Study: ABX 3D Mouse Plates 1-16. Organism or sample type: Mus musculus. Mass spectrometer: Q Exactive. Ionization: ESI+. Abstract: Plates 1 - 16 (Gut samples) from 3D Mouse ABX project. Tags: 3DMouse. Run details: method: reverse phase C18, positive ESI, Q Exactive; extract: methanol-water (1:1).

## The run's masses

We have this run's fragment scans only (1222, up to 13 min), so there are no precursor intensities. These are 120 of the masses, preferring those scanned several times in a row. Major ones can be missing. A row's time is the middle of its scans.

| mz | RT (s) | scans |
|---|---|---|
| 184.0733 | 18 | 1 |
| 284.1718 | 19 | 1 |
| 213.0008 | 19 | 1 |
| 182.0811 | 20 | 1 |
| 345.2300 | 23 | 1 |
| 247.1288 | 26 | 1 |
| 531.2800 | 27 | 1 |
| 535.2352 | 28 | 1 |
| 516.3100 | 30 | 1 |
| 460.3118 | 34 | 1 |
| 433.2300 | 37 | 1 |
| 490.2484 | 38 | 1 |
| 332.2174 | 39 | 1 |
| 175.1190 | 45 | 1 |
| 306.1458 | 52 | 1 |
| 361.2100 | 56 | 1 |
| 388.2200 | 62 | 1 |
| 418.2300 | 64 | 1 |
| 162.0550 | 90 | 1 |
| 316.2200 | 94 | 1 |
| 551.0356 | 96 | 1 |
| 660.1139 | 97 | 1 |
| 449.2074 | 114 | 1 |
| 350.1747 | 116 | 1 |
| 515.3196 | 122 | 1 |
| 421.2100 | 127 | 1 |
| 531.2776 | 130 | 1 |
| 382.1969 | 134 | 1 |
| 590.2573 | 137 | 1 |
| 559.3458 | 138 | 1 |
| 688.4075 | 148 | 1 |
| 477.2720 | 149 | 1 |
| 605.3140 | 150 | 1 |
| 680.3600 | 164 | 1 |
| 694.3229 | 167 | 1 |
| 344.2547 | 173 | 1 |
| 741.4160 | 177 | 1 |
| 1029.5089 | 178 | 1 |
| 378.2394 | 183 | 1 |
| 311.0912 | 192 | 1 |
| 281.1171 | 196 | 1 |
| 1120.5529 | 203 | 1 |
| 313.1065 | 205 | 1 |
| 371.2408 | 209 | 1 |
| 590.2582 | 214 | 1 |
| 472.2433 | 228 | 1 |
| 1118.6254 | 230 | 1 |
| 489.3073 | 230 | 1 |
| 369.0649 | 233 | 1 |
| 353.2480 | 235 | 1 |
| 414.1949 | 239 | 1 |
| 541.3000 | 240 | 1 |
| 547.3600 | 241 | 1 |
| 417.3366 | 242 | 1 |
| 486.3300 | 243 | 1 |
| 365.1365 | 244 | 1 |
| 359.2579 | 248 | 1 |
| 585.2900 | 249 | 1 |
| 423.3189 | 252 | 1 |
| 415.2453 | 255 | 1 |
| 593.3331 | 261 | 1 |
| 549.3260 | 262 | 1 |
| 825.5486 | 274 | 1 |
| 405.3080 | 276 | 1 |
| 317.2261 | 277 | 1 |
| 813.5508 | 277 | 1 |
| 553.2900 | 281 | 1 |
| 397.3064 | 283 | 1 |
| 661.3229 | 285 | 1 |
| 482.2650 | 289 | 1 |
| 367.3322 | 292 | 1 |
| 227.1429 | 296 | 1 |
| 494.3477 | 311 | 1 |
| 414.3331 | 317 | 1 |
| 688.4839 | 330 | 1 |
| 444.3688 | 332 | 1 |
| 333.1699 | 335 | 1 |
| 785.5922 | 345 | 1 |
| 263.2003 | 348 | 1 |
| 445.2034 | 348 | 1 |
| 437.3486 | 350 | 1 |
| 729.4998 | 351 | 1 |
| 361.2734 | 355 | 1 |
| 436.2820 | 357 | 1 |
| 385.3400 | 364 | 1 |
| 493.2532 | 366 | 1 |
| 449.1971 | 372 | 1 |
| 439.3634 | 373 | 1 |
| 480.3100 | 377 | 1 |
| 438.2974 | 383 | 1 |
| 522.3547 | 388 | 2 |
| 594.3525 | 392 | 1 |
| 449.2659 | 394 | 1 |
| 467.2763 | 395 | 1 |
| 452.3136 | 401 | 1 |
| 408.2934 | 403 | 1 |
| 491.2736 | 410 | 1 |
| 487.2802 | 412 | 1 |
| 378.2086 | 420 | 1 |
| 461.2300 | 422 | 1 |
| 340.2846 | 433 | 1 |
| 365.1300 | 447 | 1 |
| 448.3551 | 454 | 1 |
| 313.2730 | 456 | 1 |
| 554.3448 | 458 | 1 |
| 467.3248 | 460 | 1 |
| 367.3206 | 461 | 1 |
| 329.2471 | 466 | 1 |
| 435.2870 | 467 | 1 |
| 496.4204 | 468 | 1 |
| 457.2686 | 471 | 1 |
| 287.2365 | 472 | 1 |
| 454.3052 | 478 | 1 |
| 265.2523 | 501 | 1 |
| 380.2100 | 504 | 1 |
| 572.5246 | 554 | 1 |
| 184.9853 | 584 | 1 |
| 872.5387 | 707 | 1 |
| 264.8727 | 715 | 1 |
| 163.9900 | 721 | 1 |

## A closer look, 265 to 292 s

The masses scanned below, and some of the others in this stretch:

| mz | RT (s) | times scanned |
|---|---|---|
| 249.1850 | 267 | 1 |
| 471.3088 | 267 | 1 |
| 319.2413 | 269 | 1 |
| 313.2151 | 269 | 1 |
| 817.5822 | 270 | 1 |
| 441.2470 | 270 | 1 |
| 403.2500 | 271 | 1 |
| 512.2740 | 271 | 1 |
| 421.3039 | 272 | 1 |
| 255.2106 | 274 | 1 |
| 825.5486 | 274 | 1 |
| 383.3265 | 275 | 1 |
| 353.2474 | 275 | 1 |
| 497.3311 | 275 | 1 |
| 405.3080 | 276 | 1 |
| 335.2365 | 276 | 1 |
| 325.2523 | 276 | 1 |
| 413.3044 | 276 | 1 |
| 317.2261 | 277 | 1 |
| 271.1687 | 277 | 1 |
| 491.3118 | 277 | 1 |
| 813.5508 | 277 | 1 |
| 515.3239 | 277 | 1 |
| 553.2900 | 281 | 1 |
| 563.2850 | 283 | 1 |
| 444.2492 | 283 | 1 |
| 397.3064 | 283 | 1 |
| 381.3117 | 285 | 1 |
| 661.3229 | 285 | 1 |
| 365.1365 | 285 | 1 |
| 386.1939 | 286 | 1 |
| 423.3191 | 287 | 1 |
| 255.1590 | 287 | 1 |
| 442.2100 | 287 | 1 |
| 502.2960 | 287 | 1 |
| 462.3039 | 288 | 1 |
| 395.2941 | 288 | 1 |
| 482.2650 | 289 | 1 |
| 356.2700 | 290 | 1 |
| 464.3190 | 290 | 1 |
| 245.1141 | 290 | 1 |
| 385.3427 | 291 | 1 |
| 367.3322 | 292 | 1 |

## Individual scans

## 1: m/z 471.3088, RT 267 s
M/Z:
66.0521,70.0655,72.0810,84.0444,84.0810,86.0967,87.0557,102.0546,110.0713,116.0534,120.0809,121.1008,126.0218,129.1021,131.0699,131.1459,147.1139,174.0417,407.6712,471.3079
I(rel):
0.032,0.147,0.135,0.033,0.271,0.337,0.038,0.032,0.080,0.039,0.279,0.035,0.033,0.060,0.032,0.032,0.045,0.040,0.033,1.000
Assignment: By mass alone: 121.1008 C9H13+, 120.0809 C8H10N+, 110.0713 C5H8N3+, 102.0546 C4H8NO2+, 87.0557 C3H7N2O+, 86.0967 C5H12N+, 84.0810 C5H10N+, 84.0444 C4H6NO+, 72.0810 C4H10N+, 70.0655 C4H8N+.

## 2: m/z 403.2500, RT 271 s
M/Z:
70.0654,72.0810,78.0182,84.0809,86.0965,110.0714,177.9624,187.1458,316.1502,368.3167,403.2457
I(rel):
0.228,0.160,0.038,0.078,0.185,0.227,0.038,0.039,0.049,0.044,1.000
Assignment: By mass alone: 110.0714 C5H8N3+, 86.0965 C5H12N+, 84.0809 C5H10N+, 72.0810 C4H10N+, 70.0654 C4H8N+.

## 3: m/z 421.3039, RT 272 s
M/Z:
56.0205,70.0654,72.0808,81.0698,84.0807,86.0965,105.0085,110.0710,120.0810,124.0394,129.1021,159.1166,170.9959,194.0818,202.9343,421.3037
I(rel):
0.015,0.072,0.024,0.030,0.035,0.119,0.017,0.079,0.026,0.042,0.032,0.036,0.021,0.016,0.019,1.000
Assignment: Likely formula C22H42N2O4 ([M+Na]+, ion C22H42N2NaO4+). Another ion of the same compound would help confirm this. (p = 0.81).
Peak assignments:
m/z 70.0654 C4H8N+
m/z 72.0808 C4H10N+
m/z 81.0698 C6H9+
m/z 84.0807 C5H10N+
m/z 86.0965 C5H12N+
m/z 120.0810 C8H10N+
m/z 124.0394 C6H6NO2+
m/z 129.1021 C6H13N2O+
m/z 159.1166 C12H15+
m/z 194.0818 C10H12NO3+
m/z 421.3037 C22H42N2NaO4+ (precursor)

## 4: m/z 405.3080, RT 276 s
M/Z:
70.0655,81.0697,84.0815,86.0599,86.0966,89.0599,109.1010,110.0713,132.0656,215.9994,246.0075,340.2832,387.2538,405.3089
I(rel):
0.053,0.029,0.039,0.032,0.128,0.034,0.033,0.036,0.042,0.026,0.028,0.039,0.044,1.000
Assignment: Likely formula C22H42N2O3 ([M+Na]+, ion C22H42N2NaO3+). Another ion of the same compound would help confirm this. (p = 0.92).
Peak assignments:
m/z 70.0655 C4H8N+
m/z 81.0697 C6H9+
m/z 84.0815 C5H10N+
m/z 86.0599 C4H8NO+
m/z 86.0966 C5H12N+
m/z 109.1010 C8H13+
m/z 132.0656 C5H10NO3+
m/z 340.2832 C18H39NNaO3+ (C4H3N lost)
m/z 405.3089 C22H42N2NaO3+ (precursor)

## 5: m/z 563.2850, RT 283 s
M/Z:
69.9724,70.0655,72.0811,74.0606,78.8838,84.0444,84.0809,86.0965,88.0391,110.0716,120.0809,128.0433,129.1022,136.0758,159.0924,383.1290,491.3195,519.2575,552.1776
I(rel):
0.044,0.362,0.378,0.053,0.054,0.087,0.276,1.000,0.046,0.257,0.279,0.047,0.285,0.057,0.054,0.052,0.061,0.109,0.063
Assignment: Ion formula probably C29H40N4NaO6+. Another ion of the same compound would help confirm this. (p = 0.71).
Peak assignments:
m/z 70.0655 C4H8N+
m/z 72.0811 C4H10N+
m/z 74.0606 C3H8NO+
m/z 84.0444 C4H6NO+
m/z 84.0809 C5H10N+
m/z 86.0965 C5H12N+
m/z 88.0391 C3H6NO2+
m/z 110.0716 C5H8N3+
m/z 120.0809 C8H10N+
m/z 129.1022 C6H13N2O+
m/z 136.0758 C8H10NO+
m/z 159.0924 C10H11N2+
m/z 519.2575 C27H36N4NaO5+ (C2H4O lost)

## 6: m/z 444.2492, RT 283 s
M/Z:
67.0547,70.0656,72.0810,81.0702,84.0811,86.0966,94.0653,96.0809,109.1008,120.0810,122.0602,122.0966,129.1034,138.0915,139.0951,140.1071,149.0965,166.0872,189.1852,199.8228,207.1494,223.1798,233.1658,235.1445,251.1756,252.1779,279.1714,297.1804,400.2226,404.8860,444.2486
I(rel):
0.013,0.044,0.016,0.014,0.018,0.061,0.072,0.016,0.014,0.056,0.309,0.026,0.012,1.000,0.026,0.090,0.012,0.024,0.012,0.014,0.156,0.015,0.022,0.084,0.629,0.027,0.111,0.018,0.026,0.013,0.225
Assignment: Ion formula probably C24H34N3O5+. Another ion of the same compound would help confirm this. (p = 0.56).
Peak assignments:
m/z 70.0656 C4H8N+
m/z 86.0966 C5H12N+
m/z 94.0653 C6H8N+
m/z 120.0810 C8H10N+
m/z 122.0602 C7H8NO+
m/z 138.0915 C8H12NO+
m/z 140.1071 C8H14NO+
m/z 207.1494 C12H19N2O+
m/z 235.1445 C13H19N2O2+
m/z 251.1756 C14H23N2O2+
m/z 279.1714 C15H23N2O3+
m/z 444.2486 C24H34N3O5+ (precursor)

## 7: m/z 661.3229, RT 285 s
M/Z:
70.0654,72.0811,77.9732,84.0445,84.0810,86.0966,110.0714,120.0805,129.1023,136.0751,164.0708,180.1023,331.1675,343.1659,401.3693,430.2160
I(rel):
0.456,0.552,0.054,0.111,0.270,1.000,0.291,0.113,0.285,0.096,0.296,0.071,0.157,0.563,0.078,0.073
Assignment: By mass alone: 129.1023 C6H13N2O+, 120.0805 C8H10N+, 110.0714 C5H8N3+, 86.0966 C5H12N+, 84.0810 C5H10N+, 84.0445 C4H6NO+, 72.0811 C4H10N+, 70.0654 C4H8N+.

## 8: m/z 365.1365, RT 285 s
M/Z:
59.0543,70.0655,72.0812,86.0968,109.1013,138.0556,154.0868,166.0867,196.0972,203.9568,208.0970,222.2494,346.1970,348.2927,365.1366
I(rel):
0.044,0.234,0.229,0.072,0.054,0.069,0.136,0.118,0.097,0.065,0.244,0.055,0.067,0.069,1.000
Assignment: By mass alone: 154.0868 C8H12NO2+, 138.0556 C7H8NO2+, 109.1013 C8H13+, 86.0968 C5H12N+, 72.0812 C4H10N+, 70.0655 C4H8N+.

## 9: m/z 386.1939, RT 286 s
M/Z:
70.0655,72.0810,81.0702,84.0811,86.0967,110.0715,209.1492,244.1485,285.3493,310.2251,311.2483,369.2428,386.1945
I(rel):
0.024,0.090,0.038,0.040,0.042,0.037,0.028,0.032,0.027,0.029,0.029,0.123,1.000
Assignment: Composition C20H29NNaO5+; not identified further. Another ion of the same compound would help confirm this.

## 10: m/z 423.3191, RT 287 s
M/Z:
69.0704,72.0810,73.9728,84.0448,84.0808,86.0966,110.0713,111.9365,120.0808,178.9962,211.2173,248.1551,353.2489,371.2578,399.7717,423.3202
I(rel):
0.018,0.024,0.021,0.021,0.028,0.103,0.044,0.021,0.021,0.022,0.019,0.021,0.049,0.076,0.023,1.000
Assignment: Likely formula C22H44N2O4 ([M+Na]+, ion C22H44N2NaO4+). Another ion of the same compound would help confirm this. (p = 0.89).
Peak assignments:
m/z 69.0704 C5H9+
m/z 72.0810 C4H10N+
m/z 84.0448 C4H6NO+
m/z 84.0808 C5H10N+
m/z 86.0966 C5H12N+
m/z 120.0808 C8H10N+
m/z 211.2173 C13H27N2+
m/z 423.3202 C22H44N2NaO4+ (precursor)

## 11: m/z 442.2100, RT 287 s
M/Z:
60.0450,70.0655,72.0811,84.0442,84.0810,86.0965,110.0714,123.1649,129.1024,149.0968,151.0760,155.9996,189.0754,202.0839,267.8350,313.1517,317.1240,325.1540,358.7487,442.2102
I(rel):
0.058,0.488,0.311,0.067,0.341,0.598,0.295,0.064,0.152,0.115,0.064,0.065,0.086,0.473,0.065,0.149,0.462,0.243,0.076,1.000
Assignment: Likely formula C25H29N3O3 ([M+Na]+, ion C25H29N3NaO3+). A better scan would help confirm this. (p = 0.71).
Peak assignments:
m/z 60.0450 C2H6NO+
m/z 70.0655 C4H8N+
m/z 72.0811 C4H10N+
m/z 84.0442 C4H6NO+
m/z 84.0810 C5H10N+
m/z 86.0965 C5H12N+
m/z 110.0714 C5H8N3+
m/z 129.1024 C6H13N2O+
m/z 149.0968 C10H13O+
m/z 151.0760 C9H11O2+
m/z 189.0754 C9H12NNaO2+•
m/z 202.0839 C10H13NNaO2+
m/z 313.1517 C16H22N2NaO3+
m/z 442.2102 C25H29N3NaO3+ (precursor)

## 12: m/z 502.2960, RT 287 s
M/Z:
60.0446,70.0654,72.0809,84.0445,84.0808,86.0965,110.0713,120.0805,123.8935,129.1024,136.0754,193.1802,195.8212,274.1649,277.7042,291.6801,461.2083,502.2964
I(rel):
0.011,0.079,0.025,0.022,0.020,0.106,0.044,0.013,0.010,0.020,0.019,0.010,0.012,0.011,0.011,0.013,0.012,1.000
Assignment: Likely formula C27H45NO4S ([M+Na]+, ion C27H45NNaO4S+). (p = 0.88). Likely class: Steroids and steroid derivatives. Another ion of the same compound would help confirm this.
Peak assignments:
m/z 60.0446 C2H6NO+
m/z 70.0654 C4H8N+
m/z 72.0809 C4H10N+
m/z 84.0445 C4H6NO+
m/z 84.0808 C5H10N+
m/z 86.0965 C5H12N+
m/z 120.0805 C8H10N+
m/z 136.0754 C8H10NO+
m/z 502.2964 C27H45NNaO4S+ (precursor)

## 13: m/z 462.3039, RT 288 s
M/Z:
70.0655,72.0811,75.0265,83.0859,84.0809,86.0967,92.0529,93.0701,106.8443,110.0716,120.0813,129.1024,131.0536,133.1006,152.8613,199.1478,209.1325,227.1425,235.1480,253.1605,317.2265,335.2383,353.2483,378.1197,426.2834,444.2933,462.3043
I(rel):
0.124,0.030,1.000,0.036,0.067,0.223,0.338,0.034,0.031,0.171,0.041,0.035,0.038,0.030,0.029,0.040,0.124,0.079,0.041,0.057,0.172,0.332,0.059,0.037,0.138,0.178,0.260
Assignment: [M+H-H2O]+ of C27H45NO4S; best candidate, uncertain: CSCCNC(=O)CCC(C)C1CCC2C3C(=O)CC4CC(O)CCC4(C)C3CC(O)C12C. (p = 0.56).
Peak assignments:
m/z 70.0655 C4H8N+
m/z 75.0265 C3H7S+
m/z 84.0809 C5H10N+
m/z 86.0967 C5H12N+
m/z 92.0529 C3H10NS+
m/z 120.0813 C8H10N+
m/z 199.1478 C15H19+
m/z 209.1325 C16H17+
m/z 227.1425 C16H19O+
m/z 235.1480 C18H19+
m/z 317.2265 C24H29+
m/z 335.2383 C24H31O+
m/z 353.2483 C24H33O2+
m/z 426.2834 C27H40NOS+ (2 H2O lost)
m/z 444.2933 C27H42NO2S+ (H2O lost)
m/z 462.3043 C27H44NO3S+ (precursor)
Chance of each structure for C27H45NO4S [M+H-H2O]+:
CSCCNC(=O)CCC(C)C1CCC2C3C(=O)CC4CC(O)CCC4(C)C3CC(O)C12C 56%
none of these 44%

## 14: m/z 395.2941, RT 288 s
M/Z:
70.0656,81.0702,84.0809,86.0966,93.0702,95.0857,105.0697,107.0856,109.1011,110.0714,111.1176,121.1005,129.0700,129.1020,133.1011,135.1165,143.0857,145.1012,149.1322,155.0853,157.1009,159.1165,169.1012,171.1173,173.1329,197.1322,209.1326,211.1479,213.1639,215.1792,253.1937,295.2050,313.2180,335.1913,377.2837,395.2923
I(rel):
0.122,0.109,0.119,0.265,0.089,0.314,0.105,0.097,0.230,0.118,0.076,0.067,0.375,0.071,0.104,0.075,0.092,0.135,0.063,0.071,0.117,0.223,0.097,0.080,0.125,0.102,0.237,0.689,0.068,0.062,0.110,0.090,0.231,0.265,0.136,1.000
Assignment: Precursor loses H2O to 377.2837. By mass alone: 173.1329 C13H17+, 171.1173 C13H15+, 169.1012 C13H13+, 159.1165 C12H15+, 157.1009 C12H13+, 155.0853 C12H11+, 149.1322 C11H17+, 145.1012 C11H13+, 143.0857 C11H11+, 135.1165 C10H15+, 133.1011 C10H13+, 129.0700 C10H9+, 121.1005 C9H13+, 111.1176 C8H15+, 110.0714 C5H8N3+, 109.1011 C8H13+, 107.0856 C8H11+, 105.0697 C8H9+, 95.0857 C7H11+, 93.0702 C7H9+, 86.0966 C5H12N+, 84.0809 C5H10N+, 81.0702 C6H9+, 70.0656 C4H8N+.

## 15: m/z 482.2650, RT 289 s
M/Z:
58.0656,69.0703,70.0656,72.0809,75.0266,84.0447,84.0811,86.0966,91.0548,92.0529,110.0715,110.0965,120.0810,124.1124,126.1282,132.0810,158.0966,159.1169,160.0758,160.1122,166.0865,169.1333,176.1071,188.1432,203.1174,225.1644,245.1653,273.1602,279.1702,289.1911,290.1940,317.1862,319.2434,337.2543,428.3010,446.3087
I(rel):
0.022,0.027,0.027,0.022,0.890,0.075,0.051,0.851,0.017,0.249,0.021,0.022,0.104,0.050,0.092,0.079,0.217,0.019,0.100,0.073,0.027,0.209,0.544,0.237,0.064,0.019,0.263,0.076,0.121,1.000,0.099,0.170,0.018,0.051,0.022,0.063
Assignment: By mass alone: 160.1122 C11H14N+, 158.0966 C11H12N+, 132.0810 C9H10N+, 126.1282 C8H16N+, 120.0810 C8H10N+, 86.0966 C5H12N+, 84.0811 C5H10N+, 84.0447 C4H6NO+.

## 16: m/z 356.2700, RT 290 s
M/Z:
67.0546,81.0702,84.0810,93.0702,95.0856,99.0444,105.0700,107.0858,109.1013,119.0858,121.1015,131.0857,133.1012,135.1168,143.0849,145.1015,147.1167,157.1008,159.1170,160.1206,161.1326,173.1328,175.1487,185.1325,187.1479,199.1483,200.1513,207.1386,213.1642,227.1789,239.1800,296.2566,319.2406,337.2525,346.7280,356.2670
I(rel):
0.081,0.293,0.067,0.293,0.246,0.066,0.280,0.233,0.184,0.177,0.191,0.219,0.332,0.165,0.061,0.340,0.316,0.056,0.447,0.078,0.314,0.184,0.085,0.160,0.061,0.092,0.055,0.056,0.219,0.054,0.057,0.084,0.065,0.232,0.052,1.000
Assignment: By mass alone: 173.1328 C13H17+, 161.1326 C12H17+, 159.1170 C12H15+, 157.1008 C12H13+, 147.1167 C11H15+, 145.1015 C11H13+, 143.0849 C11H11+, 135.1168 C10H15+, 133.1012 C10H13+, 131.0857 C10H11+, 121.1015 C9H13+, 119.0858 C9H11+, 109.1013 C8H13+, 107.0858 C8H11+, 105.0700 C8H9+, 99.0444 C5H7O2+, 95.0856 C7H11+, 93.0702 C7H9+, 84.0810 C5H10N+, 81.0702 C6H9+, 67.0546 C5H7+. Ranked ion formulas (unconfirmed): C22H34N3O+, score 0.40.

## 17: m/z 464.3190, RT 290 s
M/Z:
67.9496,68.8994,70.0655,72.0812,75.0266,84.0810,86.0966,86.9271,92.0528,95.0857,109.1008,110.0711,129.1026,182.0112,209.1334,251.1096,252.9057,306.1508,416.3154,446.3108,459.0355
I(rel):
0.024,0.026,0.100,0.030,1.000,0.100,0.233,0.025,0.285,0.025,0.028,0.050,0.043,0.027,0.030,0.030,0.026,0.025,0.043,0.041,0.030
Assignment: Likely formula C27H45NO3S ([M+H]+, ion C27H46NO3S+). (p = 0.90). Likely class: Steroids and steroid derivatives.
Peak assignments:
m/z 70.0655 C4H8N+
m/z 75.0266 C3H7S+
m/z 84.0810 C5H10N+
m/z 86.0966 C5H12N+
m/z 92.0528 C3H10NS+
m/z 416.3154 C26H42NO3+ (CH4S lost)
m/z 446.3108 C27H44NO2S+ (H2O lost)
Chance of each structure for C27H45NO3S [M+H]+:
CSCCNC(=O)CCC(C)C1CCC2C3C(=O)CC4CC(O)CCC4(C)C3CCC12C (in silico) 15%
none of these 85%

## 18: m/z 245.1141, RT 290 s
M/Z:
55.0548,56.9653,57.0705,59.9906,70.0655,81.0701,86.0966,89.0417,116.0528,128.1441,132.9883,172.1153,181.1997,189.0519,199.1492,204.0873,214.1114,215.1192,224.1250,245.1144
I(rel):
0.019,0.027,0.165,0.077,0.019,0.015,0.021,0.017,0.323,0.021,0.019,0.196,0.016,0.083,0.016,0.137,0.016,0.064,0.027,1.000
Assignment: Ion formula probably C11H21N2S2+. (p = 0.84).
Peak assignments:
m/z 55.0548 C4H7+
m/z 57.0705 C4H9+
m/z 59.9906 CH2NS+
m/z 70.0655 C4H8N+
m/z 81.0701 C6H9+
m/z 86.0966 C5H12N+
m/z 89.0417 C4H9S+
m/z 116.0528 C5H10NS+
m/z 128.1441 C8H18N+
m/z 132.9883 C3H5N2S2+
m/z 172.1153 C9H18NS+ (C2H3NS lost)
m/z 189.0519 C7H13N2S2+ (C4H8 lost)
m/z 204.0873 C9H18NS2+ (C2H3N lost)
m/z 245.1144 C11H21N2S2+ (precursor)

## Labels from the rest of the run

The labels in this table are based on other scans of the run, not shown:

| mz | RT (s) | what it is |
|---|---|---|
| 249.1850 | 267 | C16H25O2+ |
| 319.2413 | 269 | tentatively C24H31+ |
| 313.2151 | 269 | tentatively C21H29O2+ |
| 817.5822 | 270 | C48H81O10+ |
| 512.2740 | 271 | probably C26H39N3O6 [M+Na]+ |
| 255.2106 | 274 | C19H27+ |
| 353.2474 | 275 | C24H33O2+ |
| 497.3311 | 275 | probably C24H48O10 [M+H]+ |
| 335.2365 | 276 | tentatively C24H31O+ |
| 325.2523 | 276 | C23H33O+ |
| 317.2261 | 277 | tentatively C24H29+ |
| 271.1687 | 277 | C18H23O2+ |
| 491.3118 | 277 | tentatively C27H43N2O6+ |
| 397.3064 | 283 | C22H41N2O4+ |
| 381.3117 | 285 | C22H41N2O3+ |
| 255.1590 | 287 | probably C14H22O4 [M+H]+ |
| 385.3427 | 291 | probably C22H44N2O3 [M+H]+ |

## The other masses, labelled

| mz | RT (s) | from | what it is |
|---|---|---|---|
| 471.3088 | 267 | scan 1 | unknown |
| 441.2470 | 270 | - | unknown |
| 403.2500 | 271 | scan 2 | unknown |
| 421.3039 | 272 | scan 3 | probably C22H42N2O4 [M+Na]+ |
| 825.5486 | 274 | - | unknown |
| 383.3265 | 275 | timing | probably [M+H]+ of the molecule that gives 405.3080 (C22H42N2O3) |
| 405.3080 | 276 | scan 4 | probably C22H42N2O3 [M+Na]+ |
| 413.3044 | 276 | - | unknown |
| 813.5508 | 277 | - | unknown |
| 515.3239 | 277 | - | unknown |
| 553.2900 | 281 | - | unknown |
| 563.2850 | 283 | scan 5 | tentatively C29H40N4NaO6+ |
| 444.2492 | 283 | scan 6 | tentatively C24H34N3O5+ |
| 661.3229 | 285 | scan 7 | unknown |
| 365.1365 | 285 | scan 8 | unknown |
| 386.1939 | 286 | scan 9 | probably C20H29NNaO5+ |
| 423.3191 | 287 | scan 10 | probably C22H44N2O4 [M+Na]+ |
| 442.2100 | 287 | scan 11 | probably C25H29N3O3 [M+Na]+ |
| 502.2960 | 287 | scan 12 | probably C27H45NO4S [M+Na]+ |
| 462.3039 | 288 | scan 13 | tentatively CSCCNC(=O)CCC(C)C1CCC2C3C(=O)CC4CC(O)CCC4(C)C3CC(O)C12C, C27H45NO4S [M+H-H2O]+ |
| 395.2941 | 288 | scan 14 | unknown |
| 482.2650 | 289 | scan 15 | unknown |
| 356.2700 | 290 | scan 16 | unknown |
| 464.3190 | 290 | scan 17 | probably C27H45NO3S [M+H]+ |
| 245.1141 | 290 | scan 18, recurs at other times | tentatively C11H21N2S2+ (perhaps background, or a peak's tail) |
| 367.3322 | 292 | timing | probably [M+H-H2O]+ of the molecule that gives 385.3427 (C22H44N2O3) |

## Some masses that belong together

- At 276 s, 2 masses probably come from one molecule, C22H42N2O3: 405.3080 [M+Na]+ and 383.3265 [M+H]+.
- At 291 s, 2 masses probably come from one molecule, C22H44N2O3: 385.3427 [M+H]+ and 367.3322 [M+H-H2O]+.